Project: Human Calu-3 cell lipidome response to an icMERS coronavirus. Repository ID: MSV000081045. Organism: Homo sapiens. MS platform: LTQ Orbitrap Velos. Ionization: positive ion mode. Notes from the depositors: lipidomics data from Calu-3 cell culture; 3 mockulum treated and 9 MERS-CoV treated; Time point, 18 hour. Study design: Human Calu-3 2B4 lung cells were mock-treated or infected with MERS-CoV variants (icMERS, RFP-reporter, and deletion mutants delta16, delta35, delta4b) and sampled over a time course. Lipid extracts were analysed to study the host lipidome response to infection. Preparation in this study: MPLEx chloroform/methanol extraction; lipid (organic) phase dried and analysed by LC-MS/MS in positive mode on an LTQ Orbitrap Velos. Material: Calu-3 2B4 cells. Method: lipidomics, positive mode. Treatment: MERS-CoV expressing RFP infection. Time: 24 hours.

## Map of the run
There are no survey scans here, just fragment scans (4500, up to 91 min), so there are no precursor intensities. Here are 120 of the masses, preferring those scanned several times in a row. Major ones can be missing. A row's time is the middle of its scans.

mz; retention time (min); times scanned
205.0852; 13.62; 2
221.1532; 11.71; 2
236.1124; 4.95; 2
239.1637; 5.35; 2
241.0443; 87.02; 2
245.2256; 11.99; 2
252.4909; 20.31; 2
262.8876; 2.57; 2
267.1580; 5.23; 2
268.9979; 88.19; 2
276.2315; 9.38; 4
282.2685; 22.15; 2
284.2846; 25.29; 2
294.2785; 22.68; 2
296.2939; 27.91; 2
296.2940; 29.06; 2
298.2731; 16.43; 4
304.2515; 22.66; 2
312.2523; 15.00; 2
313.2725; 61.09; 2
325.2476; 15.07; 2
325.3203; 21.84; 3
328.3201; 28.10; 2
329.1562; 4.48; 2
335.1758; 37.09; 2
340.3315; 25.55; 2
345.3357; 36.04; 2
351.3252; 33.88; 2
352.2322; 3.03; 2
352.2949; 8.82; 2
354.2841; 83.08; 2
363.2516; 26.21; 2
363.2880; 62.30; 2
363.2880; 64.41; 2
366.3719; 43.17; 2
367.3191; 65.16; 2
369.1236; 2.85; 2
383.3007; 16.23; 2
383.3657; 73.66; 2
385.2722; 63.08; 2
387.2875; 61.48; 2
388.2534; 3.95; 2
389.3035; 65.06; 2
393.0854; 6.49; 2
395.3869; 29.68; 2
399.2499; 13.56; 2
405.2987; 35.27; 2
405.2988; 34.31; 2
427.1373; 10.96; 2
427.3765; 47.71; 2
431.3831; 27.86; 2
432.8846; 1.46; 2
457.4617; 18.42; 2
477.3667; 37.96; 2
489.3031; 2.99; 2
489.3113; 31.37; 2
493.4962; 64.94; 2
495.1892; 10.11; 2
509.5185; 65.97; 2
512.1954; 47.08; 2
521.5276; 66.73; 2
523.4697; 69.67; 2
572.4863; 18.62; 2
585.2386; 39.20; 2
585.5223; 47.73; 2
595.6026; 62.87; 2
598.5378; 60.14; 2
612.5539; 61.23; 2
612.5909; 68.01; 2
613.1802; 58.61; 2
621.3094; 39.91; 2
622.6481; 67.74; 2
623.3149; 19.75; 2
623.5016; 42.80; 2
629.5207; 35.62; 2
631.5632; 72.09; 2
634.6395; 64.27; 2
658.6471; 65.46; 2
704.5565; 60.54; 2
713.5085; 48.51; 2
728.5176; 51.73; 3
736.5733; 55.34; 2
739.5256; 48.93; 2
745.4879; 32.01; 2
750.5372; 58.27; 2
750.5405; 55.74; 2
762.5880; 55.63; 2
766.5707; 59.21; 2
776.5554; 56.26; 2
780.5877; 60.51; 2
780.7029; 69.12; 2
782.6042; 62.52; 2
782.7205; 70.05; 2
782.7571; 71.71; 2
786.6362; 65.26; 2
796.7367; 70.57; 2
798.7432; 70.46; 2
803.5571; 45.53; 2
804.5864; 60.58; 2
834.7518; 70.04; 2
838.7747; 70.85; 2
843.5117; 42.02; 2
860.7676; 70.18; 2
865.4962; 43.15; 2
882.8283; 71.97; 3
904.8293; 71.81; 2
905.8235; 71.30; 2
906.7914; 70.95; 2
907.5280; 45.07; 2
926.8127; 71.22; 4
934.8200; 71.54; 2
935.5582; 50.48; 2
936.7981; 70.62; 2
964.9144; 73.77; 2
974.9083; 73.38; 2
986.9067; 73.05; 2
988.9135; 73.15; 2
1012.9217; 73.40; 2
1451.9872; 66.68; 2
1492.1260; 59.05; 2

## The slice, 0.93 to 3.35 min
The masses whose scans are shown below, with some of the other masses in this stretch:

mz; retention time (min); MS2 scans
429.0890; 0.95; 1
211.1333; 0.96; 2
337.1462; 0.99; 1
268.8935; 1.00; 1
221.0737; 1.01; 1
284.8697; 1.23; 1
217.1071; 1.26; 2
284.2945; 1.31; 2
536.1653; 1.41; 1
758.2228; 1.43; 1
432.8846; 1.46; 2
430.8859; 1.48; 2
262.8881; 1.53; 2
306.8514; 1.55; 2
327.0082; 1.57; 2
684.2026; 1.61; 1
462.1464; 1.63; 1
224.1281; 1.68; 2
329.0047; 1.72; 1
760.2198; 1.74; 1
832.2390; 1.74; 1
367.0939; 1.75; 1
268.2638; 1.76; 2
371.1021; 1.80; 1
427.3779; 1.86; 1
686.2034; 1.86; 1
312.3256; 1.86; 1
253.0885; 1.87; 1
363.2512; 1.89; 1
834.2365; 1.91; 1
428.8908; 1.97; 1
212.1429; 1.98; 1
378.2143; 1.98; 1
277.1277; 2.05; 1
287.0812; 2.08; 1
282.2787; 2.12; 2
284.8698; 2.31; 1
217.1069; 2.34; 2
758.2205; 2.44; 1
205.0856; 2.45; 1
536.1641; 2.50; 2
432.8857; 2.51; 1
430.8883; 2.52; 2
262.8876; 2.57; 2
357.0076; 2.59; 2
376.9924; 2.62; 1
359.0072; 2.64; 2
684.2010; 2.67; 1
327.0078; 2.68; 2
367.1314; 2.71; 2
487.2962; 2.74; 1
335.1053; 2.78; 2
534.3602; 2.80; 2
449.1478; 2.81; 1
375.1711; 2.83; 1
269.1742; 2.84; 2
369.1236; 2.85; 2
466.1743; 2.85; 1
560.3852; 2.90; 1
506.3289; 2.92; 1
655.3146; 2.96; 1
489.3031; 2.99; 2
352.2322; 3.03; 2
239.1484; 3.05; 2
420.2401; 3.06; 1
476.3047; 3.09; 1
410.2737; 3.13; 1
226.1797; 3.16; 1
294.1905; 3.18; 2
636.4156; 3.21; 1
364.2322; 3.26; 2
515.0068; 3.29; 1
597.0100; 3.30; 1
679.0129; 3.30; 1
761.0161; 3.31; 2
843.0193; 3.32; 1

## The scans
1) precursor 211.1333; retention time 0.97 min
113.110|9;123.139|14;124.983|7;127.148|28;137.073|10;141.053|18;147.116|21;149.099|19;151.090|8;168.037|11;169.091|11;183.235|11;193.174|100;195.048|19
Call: Fragments with one fitting formula: 147.116 C11H15+.

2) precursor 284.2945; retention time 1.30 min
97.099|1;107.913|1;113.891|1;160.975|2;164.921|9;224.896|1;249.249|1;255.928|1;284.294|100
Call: Best ion formula, uncertain: C18H38NO+. A better scan would help confirm this.

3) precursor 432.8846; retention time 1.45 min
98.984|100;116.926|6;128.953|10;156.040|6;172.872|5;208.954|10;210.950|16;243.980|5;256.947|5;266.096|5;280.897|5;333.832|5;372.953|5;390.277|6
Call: Likely inorganic or metal-containing ion.

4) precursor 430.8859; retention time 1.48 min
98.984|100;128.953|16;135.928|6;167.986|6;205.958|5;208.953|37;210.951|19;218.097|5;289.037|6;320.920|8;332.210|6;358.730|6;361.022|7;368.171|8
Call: Likely inorganic or metal-containing ion.

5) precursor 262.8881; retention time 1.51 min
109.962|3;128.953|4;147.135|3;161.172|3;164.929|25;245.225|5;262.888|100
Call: Likely inorganic or metal-containing ion.

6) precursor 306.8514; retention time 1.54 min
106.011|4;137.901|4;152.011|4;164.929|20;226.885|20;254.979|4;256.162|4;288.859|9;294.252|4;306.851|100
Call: Likely inorganic or metal-containing ion. A better scan would help confirm this.

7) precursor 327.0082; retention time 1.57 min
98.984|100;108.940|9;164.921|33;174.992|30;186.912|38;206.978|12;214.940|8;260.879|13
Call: Best ion formula, uncertain: C9H19Cl3O4P+. Likely class: Organic phosphoric acids and derivatives.
Chance of each structure for C9H18Cl3O4P [M+H]+:
  Tris(1-chloro-2-propyl)phosphate, CC(CCl)OP(=O)(OC(C)CCl)OC(C)CCl: 0.20
  something else: 0.80

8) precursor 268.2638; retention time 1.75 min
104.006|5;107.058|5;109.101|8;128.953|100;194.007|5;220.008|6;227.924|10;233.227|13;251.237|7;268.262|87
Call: Neutral losses: H2O + NH3 to 233.227. Fragments with one fitting formula: 109.101 C8H13+.

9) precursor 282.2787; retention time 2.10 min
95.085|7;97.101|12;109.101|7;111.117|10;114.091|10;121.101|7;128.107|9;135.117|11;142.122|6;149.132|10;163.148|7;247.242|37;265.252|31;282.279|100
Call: A weak lead: FA 18:1 amide, C18H35NO, [M+H]+.
Assigned peaks:
  m/z 95.085 C7H11+ (C11H25NO lost)
  m/z 97.101 C7H13+ (C11H23NO lost)
  m/z 109.101 C8H13+ (C10H23NO lost)
  m/z 111.117 C8H15+ (C10H21NO lost)
  m/z 114.091 C6H12NO+ (C12H24 lost)
  m/z 121.101 C9H13+
  m/z 128.107 C7H14NO+ (C11H22 lost)
  m/z 135.117 C10H15+
  m/z 142.122 C8H16NO+ (C10H20 lost)
  m/z 149.132 C11H17+
  m/z 247.242 C18H31+ (H2O + NH3 lost)
  m/z 265.252 C18H33O+ (NH3 lost)
  m/z 282.279 C18H36NO+ precursor

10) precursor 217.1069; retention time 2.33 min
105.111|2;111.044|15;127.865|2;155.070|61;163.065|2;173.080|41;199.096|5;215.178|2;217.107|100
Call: Ranked ion formulas (unconfirmed): C10H17O5+, score 0.86. The first would be C10H16O5 as [M+H]+. Assuming C10H17O5+: fragment formulas: 199.096 C10H15O4+, 173.080 C8H13O4+, 155.070 C8H11O3+, 111.044 C6H7O2+.

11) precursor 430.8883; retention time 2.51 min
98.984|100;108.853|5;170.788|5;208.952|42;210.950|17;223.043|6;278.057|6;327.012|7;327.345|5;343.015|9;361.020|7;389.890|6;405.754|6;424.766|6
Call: Likely inorganic or metal-containing ion.

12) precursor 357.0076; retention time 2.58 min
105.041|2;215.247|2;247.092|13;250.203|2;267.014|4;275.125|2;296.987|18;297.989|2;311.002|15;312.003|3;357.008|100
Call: Neutral losses: CH2O2 to 311.002, C2H4O2 to 296.987.

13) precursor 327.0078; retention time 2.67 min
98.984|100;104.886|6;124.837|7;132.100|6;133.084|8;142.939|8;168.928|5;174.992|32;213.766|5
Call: Best ion formula, uncertain: C9H19Cl3O4P+. A better scan would help confirm this.
Chance of each structure for C9H18Cl3O4P [M+H]+:
  Tris(1-chloro-2-propyl)phosphate, CC(CCl)OP(=O)(OC(C)CCl)OC(C)CCl: 0.10
  Tris(3-chloropropyl) phosphate, O=P(OCCCCl)(OCCCCl)OCCCCl: 0.08
  1-chloropropan-2-yl bis(3-chloropropyl) phosphate, CC(CCl)OP(=O)(OCCCCl)OCCCCl: 0.03
  something else: 0.79

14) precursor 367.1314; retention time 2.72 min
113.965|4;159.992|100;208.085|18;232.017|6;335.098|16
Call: The ion is C17H23N2O5S+. A better scan would help confirm this.

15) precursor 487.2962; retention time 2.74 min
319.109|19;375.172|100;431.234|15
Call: Tentatively CC(C)(C)c1cc2c(c(C(C)(C)C)c1)OP(=O)(O)Oc1c(cc(C(C)(C)C)cc1C(C)(C)C)C2 (C29H43O4P, [M+H]+). Likely class: Organic phosphoric acids and derivatives.
Chance of each structure for C29H43O4P [M+H]+:
  CC(C)(C)c1cc2c(c(C(C)(C)C)c1)OP(=O)(O)Oc1c(cc(C(C)(C)C)cc1C(C)(C)C)C2: 0.54
  CC(C)(C)c1ccc2c(C(C)(C)C)c1Cc1c(C(C)(C)C)ccc(c1C(C)(C)C)OP(=O)(O)O2: 0.04
  COP1(=O)Oc2c(cc(C(C)(C)C)cc2C(C)(C)C)-c2cc(C(C)(C)C)cc(C(C)(C)C)c2O1: 0.04
  CC(C)(C)c1cc2c(c(C(C)(C)C)c1)Cc1c(cc(C(C)(C)C)cc1C(C)(C)C)OP(=O)(O)O2: 0.04
  something else: 0.34
Assigned peaks:
  m/z 319.109 C17H20O4P+ (C12H24 lost)
  m/z 375.172 C21H28O4P+ (C8H16 lost)
  m/z 431.234 C25H36O4P+ (C4H8 lost)

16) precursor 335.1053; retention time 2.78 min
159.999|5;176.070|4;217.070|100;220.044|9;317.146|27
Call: The ion is C16H19N2O4S+. A better scan would help confirm this.

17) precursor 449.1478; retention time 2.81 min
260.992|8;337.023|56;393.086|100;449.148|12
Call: Best ion formula, uncertain: C19H31O8P2+. A better scan would help confirm this.
Chance of each structure for C19H30O8P2 [M+H]+:
  CC(C)(C)c1ccc(OP2(=O)OCC3(COP(=O)(O)OC3)CO2)c(C(C)(C)C)c1: 0.32
  something else: 0.68
Assigned peaks:
  m/z 260.992 C5H11O8P2+ (C14H20 lost)
  m/z 337.023 C11H15O8P2+ (C8H16 lost)
  m/z 393.086 C15H23O8P2+ (C4H8 lost)
  m/z 449.148 C19H31O8P2+ precursor

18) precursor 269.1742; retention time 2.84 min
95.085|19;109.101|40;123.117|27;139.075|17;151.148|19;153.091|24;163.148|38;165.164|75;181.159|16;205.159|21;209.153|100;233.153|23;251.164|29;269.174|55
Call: The ion is C15H25O4+.
Assigned peaks:
  m/z 95.085 C7H11+ (C8H14O4 lost)
  m/z 109.101 C8H13+ (C7H12O4 lost)
  m/z 123.117 C9H15+ (C6H10O4 lost)
  m/z 139.075 C8H11O2+ (C7H14O2 lost)
  m/z 151.148 C11H19+ (C4H6O4 lost)
  m/z 153.091 C9H13O2+ (C6H12O2 lost)
  m/z 163.148 C12H19+ (C3H6O4 lost)
  m/z 165.164 C12H21+ (C3H4O4 lost)
  m/z 181.159 C12H21O+ (C3H4O3 lost)
  m/z 205.159 C14H21O+ (CH2O2 + H2O lost)
  m/z 209.153 C13H21O2+ (C2H4O2 lost)
  m/z 233.153 C15H21O2+ (2 H2O lost)
  m/z 251.164 C15H23O3+ (H2O lost)
  m/z 269.174 C15H25O4+ precursor

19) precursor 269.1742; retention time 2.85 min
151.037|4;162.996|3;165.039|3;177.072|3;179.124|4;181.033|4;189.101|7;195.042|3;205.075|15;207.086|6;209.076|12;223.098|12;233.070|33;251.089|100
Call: The ion is C15H25O4+. A better scan would help confirm this. Some main peaks are unassigned, so the spectrum may be mixed.

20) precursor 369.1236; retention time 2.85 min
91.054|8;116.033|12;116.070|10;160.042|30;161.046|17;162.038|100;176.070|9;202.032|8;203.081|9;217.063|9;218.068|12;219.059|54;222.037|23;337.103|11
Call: Fragments with one fitting formula: 116.070 C5H10NO2+, 91.054 C7H7+.

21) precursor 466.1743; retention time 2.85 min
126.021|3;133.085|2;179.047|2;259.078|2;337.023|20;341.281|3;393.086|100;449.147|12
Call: Best ion formula, uncertain: C19H34NO8P2+. Another ion of the same compound would help confirm this.
Assigned peaks:
  m/z 337.023 C11H15O8P2+ (C8H19N lost)
  m/z 393.086 C15H23O8P2+ (C4H11N lost)
  m/z 449.147 C19H31O8P2+ (NH3 lost)

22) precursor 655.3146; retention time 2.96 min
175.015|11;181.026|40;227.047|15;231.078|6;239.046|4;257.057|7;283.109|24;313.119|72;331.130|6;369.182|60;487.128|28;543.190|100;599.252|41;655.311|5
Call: Neutral losses: C4H8 to 599.252. Ranked ion formulas (unconfirmed): C33H53O9P2+, score 0.17.

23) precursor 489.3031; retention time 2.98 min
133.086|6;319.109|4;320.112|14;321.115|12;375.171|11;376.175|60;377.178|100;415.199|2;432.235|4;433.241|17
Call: Neutral losses: C4H8 to 433.241. Fragments with one fitting formula: 133.086 C6H13O3+.

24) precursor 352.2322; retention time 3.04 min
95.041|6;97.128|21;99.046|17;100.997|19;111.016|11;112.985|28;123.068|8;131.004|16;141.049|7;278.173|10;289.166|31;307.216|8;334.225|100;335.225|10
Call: The ion is C16H34NO7+. A better scan would help confirm this.

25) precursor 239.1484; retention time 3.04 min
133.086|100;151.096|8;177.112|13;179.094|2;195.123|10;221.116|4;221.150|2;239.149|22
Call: Tentatively pentaethylene glycol, OCCOCCOCCOCCOCCO (C10H22O6, [M+H]+). Likely class: Organooxygen compounds.
Chance of each structure for C10H22O6 [M+H]+:
  pentaethylene glycol, OCCOCCOCCOCCOCCO: 0.67
  something else: 0.33
Assigned peaks:
  m/z 133.086 C6H13O3+ (C4H10O3 lost)
  m/z 151.096 C6H15O4+ (C4H8O2 lost)
  m/z 177.112 C8H17O4+ (C2H6O2 lost)
  m/z 195.123 C8H19O5+ (C2H4O lost)
  m/z 239.149 C10H23O6+ precursor

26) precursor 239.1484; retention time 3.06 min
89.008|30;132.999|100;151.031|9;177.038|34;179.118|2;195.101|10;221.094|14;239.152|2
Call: The ion is C10H23O6+. A better scan would help confirm this. Some main peaks are unassigned, so the spectrum may be mixed.

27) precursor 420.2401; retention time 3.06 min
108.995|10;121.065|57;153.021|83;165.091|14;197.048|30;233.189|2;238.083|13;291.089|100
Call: Tentatively entsufon, CC(C)(C)CC(C)(C)c1ccc(OCCOCCOCCS(=O)(=O)O)cc1 or a related isomer (C20H34O6S, [M+NH4]+). Likely class: Benzene and substituted derivatives.
Chance of each structure for C20H34O6S [M+NH4]+:
  entsufon, CC(C)(C)CC(C)(C)c1ccc(OCCOCCOCCS(=O)(=O)O)cc1: 0.49
  something else: 0.51
Assigned peaks:
  m/z 108.995 C2H5O3S+
  m/z 121.065 C8H9O+
  m/z 153.021 C4H9O4S+
  m/z 165.091 C10H13O2+
  m/z 197.048 C6H13O5S+
  m/z 291.089 C12H19O6S+ (C8H19N lost)

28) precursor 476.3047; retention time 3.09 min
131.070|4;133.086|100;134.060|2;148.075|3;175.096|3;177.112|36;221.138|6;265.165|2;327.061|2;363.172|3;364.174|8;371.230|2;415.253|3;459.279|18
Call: Tentatively decaethylene glycol, OCCOCCOCCOCCOCCOCCOCCOCCOCCOCCO (C20H42O11, [M+NH4]+). Likely class: Organooxygen compounds.
Chance of each structure for C20H42O11 [M+NH4]+:
  decaethylene glycol, OCCOCCOCCOCCOCCOCCOCCOCCOCCOCCO: 0.60
  something else: 0.40
Assigned peaks:
  m/z 133.086 C6H13O3+
  m/z 177.112 C8H17O4+
  m/z 221.138 C10H21O5+
  m/z 459.279 C20H43O11+ (NH3 lost)

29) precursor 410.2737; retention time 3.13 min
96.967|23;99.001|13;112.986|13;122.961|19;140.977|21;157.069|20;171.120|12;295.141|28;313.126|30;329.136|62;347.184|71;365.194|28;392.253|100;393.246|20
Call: Best ion formula, uncertain: C19H40NO8+. A better scan would help confirm this. Some main peaks are unassigned, so the spectrum may be mixed.

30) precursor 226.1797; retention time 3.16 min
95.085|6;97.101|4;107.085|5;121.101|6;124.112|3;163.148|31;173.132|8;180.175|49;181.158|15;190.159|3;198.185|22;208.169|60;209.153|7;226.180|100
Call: The ion is C13H24NO2+.
Assigned peaks:
  m/z 95.085 C7H11+ (C6H13NO2 lost)
  m/z 97.101 C7H13+ (C6H11NO2 lost)
  m/z 107.085 C8H11+ (C5H13NO2 lost)
  m/z 121.101 C9H13+ (C4H11NO2 lost)
  m/z 124.112 C8H14N+ (C5H10O2 lost)
  m/z 163.148 C12H19+ (CH5NO2 lost)
  m/z 173.132 C13H17+ (2 H2O + NH3 lost)
  m/z 180.175 C12H22N+ (CH2O2 lost)
  m/z 181.158 C12H21O+ (CH3NO lost)
  m/z 190.159 C13H20N+ (2 H2O lost)
  m/z 198.185 C12H24NO+ (CO lost)
  m/z 208.169 C13H22NO+ (H2O lost)
  m/z 209.153 C13H21O2+ (NH3 lost)
  m/z 226.180 C13H24NO2+ precursor

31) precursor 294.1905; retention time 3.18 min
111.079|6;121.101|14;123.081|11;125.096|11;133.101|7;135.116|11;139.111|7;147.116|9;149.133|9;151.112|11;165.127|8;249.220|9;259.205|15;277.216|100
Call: Best ion formula, uncertain: C13H28NO6+. A better scan would help confirm this. Some main peaks are unassigned, so the spectrum may be mixed.

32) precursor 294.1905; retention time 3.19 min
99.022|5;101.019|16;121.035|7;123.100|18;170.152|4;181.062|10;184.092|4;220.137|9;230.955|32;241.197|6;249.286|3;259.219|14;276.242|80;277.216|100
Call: Best ion formula, uncertain: C13H28NO6+. A better scan would help confirm this. Some main peaks are unassigned, so the spectrum may be mixed.

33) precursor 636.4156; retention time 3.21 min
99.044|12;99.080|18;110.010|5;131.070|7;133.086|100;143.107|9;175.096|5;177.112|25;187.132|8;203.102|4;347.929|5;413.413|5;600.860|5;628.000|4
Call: Best ion formula, uncertain: C28H62NO14+.
Chance of each structure for C28H58O14 [M+NH4]+:
  OCCOCCOCCOCCOCCOCCOCCCCOCCOCCOCCOCCOCCOCCO (in silico): 0.08
  OCCOCCOCCOCCOCCOCCCCOCCOCCOCCOCCOCCOCCOCCO (in silico): 0.03
  something else: 0.89
Assigned peaks:
  m/z 99.044 C5H7O2+
  m/z 99.080 C6H11O+
  m/z 131.070 C6H11O3+
  m/z 133.086 C6H13O3+
  m/z 143.107 C8H15O2+
  m/z 175.096 C8H15O4+
  m/z 177.112 C8H17O4+
  m/z 187.132 C10H19O3+

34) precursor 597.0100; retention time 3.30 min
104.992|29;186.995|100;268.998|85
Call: Reads as salt cluster ion (C14H21O14Na8+).

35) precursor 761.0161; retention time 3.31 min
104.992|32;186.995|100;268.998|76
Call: Reads as salt cluster ion (C18H27O18Na10+).

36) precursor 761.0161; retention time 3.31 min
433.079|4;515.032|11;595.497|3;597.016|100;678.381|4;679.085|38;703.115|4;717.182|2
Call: Reads as salt cluster ion (C18H27O18Na10+). A better scan would help confirm this.

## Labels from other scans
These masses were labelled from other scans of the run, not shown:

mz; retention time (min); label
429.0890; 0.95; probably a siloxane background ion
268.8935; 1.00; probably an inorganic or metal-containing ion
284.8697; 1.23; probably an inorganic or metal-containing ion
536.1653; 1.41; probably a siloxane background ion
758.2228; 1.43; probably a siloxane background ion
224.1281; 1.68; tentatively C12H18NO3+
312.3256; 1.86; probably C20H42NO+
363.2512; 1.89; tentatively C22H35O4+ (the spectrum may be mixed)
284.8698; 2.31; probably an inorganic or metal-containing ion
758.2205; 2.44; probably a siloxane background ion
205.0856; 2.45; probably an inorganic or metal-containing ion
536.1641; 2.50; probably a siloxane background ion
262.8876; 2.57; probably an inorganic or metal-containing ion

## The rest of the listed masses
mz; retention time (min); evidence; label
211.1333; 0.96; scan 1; no label
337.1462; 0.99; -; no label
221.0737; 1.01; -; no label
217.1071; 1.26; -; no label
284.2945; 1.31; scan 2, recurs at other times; tentatively C18H38NO+ (perhaps background, or a peak's tail)
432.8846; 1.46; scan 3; probably an inorganic or metal-containing ion
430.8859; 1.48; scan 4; probably an inorganic or metal-containing ion
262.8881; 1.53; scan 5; probably an inorganic or metal-containing ion
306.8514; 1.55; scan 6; probably an inorganic or metal-containing ion
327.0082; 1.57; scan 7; tentatively C9H19Cl3O4P+
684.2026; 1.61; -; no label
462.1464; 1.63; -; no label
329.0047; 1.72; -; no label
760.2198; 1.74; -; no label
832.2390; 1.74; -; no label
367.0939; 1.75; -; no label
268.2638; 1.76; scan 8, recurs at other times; no label (perhaps background, or a peak's tail)
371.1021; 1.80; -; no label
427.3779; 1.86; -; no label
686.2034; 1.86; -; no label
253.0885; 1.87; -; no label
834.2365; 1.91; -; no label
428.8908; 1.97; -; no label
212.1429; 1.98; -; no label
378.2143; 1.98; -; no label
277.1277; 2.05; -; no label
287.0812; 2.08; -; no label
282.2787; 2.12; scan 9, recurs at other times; tentatively FA 18:1 amide, C18H35NO [M+H]+, usually a lab contaminant (perhaps background, or a peak's tail)
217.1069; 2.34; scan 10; no label
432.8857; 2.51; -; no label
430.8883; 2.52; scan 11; probably an inorganic or metal-containing ion
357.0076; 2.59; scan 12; no label
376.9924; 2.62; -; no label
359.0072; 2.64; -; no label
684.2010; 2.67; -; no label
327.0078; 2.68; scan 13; tentatively C9H19Cl3O4P+
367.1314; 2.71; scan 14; probably C17H23N2O5S+
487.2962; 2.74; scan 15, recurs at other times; tentatively CC(C)(C)c1cc2c(c(C(C)(C)C)c1)OP(=O)(O)Oc1c(cc(C(C)(C)C)cc1C(C)(C)C)C2, C29H43O4P [M+H]+, usually a lab contaminant (perhaps background, or a peak's tail)
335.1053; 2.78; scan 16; probably C16H19N2O4S+
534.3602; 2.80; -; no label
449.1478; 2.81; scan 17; tentatively C19H31O8P2+
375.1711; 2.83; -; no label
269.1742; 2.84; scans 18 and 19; C15H25O4+
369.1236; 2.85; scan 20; no label
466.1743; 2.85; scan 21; tentatively C19H34NO8P2+
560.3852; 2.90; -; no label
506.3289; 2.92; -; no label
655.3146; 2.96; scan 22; no label
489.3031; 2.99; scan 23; no label
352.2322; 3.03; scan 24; probably C16H34NO7+
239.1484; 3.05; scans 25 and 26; tentatively pentaethylene glycol, C10H22O6 [M+H]+, usually a lab contaminant
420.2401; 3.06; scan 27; tentatively entsufon or an isomer, C20H34O6S [M+NH4]+, usually a lab contaminant
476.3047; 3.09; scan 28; tentatively decaethylene glycol, C20H42O11 [M+NH4]+, usually a lab contaminant
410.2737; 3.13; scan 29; tentatively C19H40NO8+ (the spectrum may be mixed)
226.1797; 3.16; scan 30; C13H24NO2+
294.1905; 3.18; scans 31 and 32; tentatively C13H28NO6+ (the spectrum may be mixed)
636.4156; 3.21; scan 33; tentatively C28H62NO14+
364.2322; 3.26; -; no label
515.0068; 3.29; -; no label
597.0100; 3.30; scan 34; probably a salt cluster ion
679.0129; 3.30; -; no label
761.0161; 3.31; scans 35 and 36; probably a salt cluster ion
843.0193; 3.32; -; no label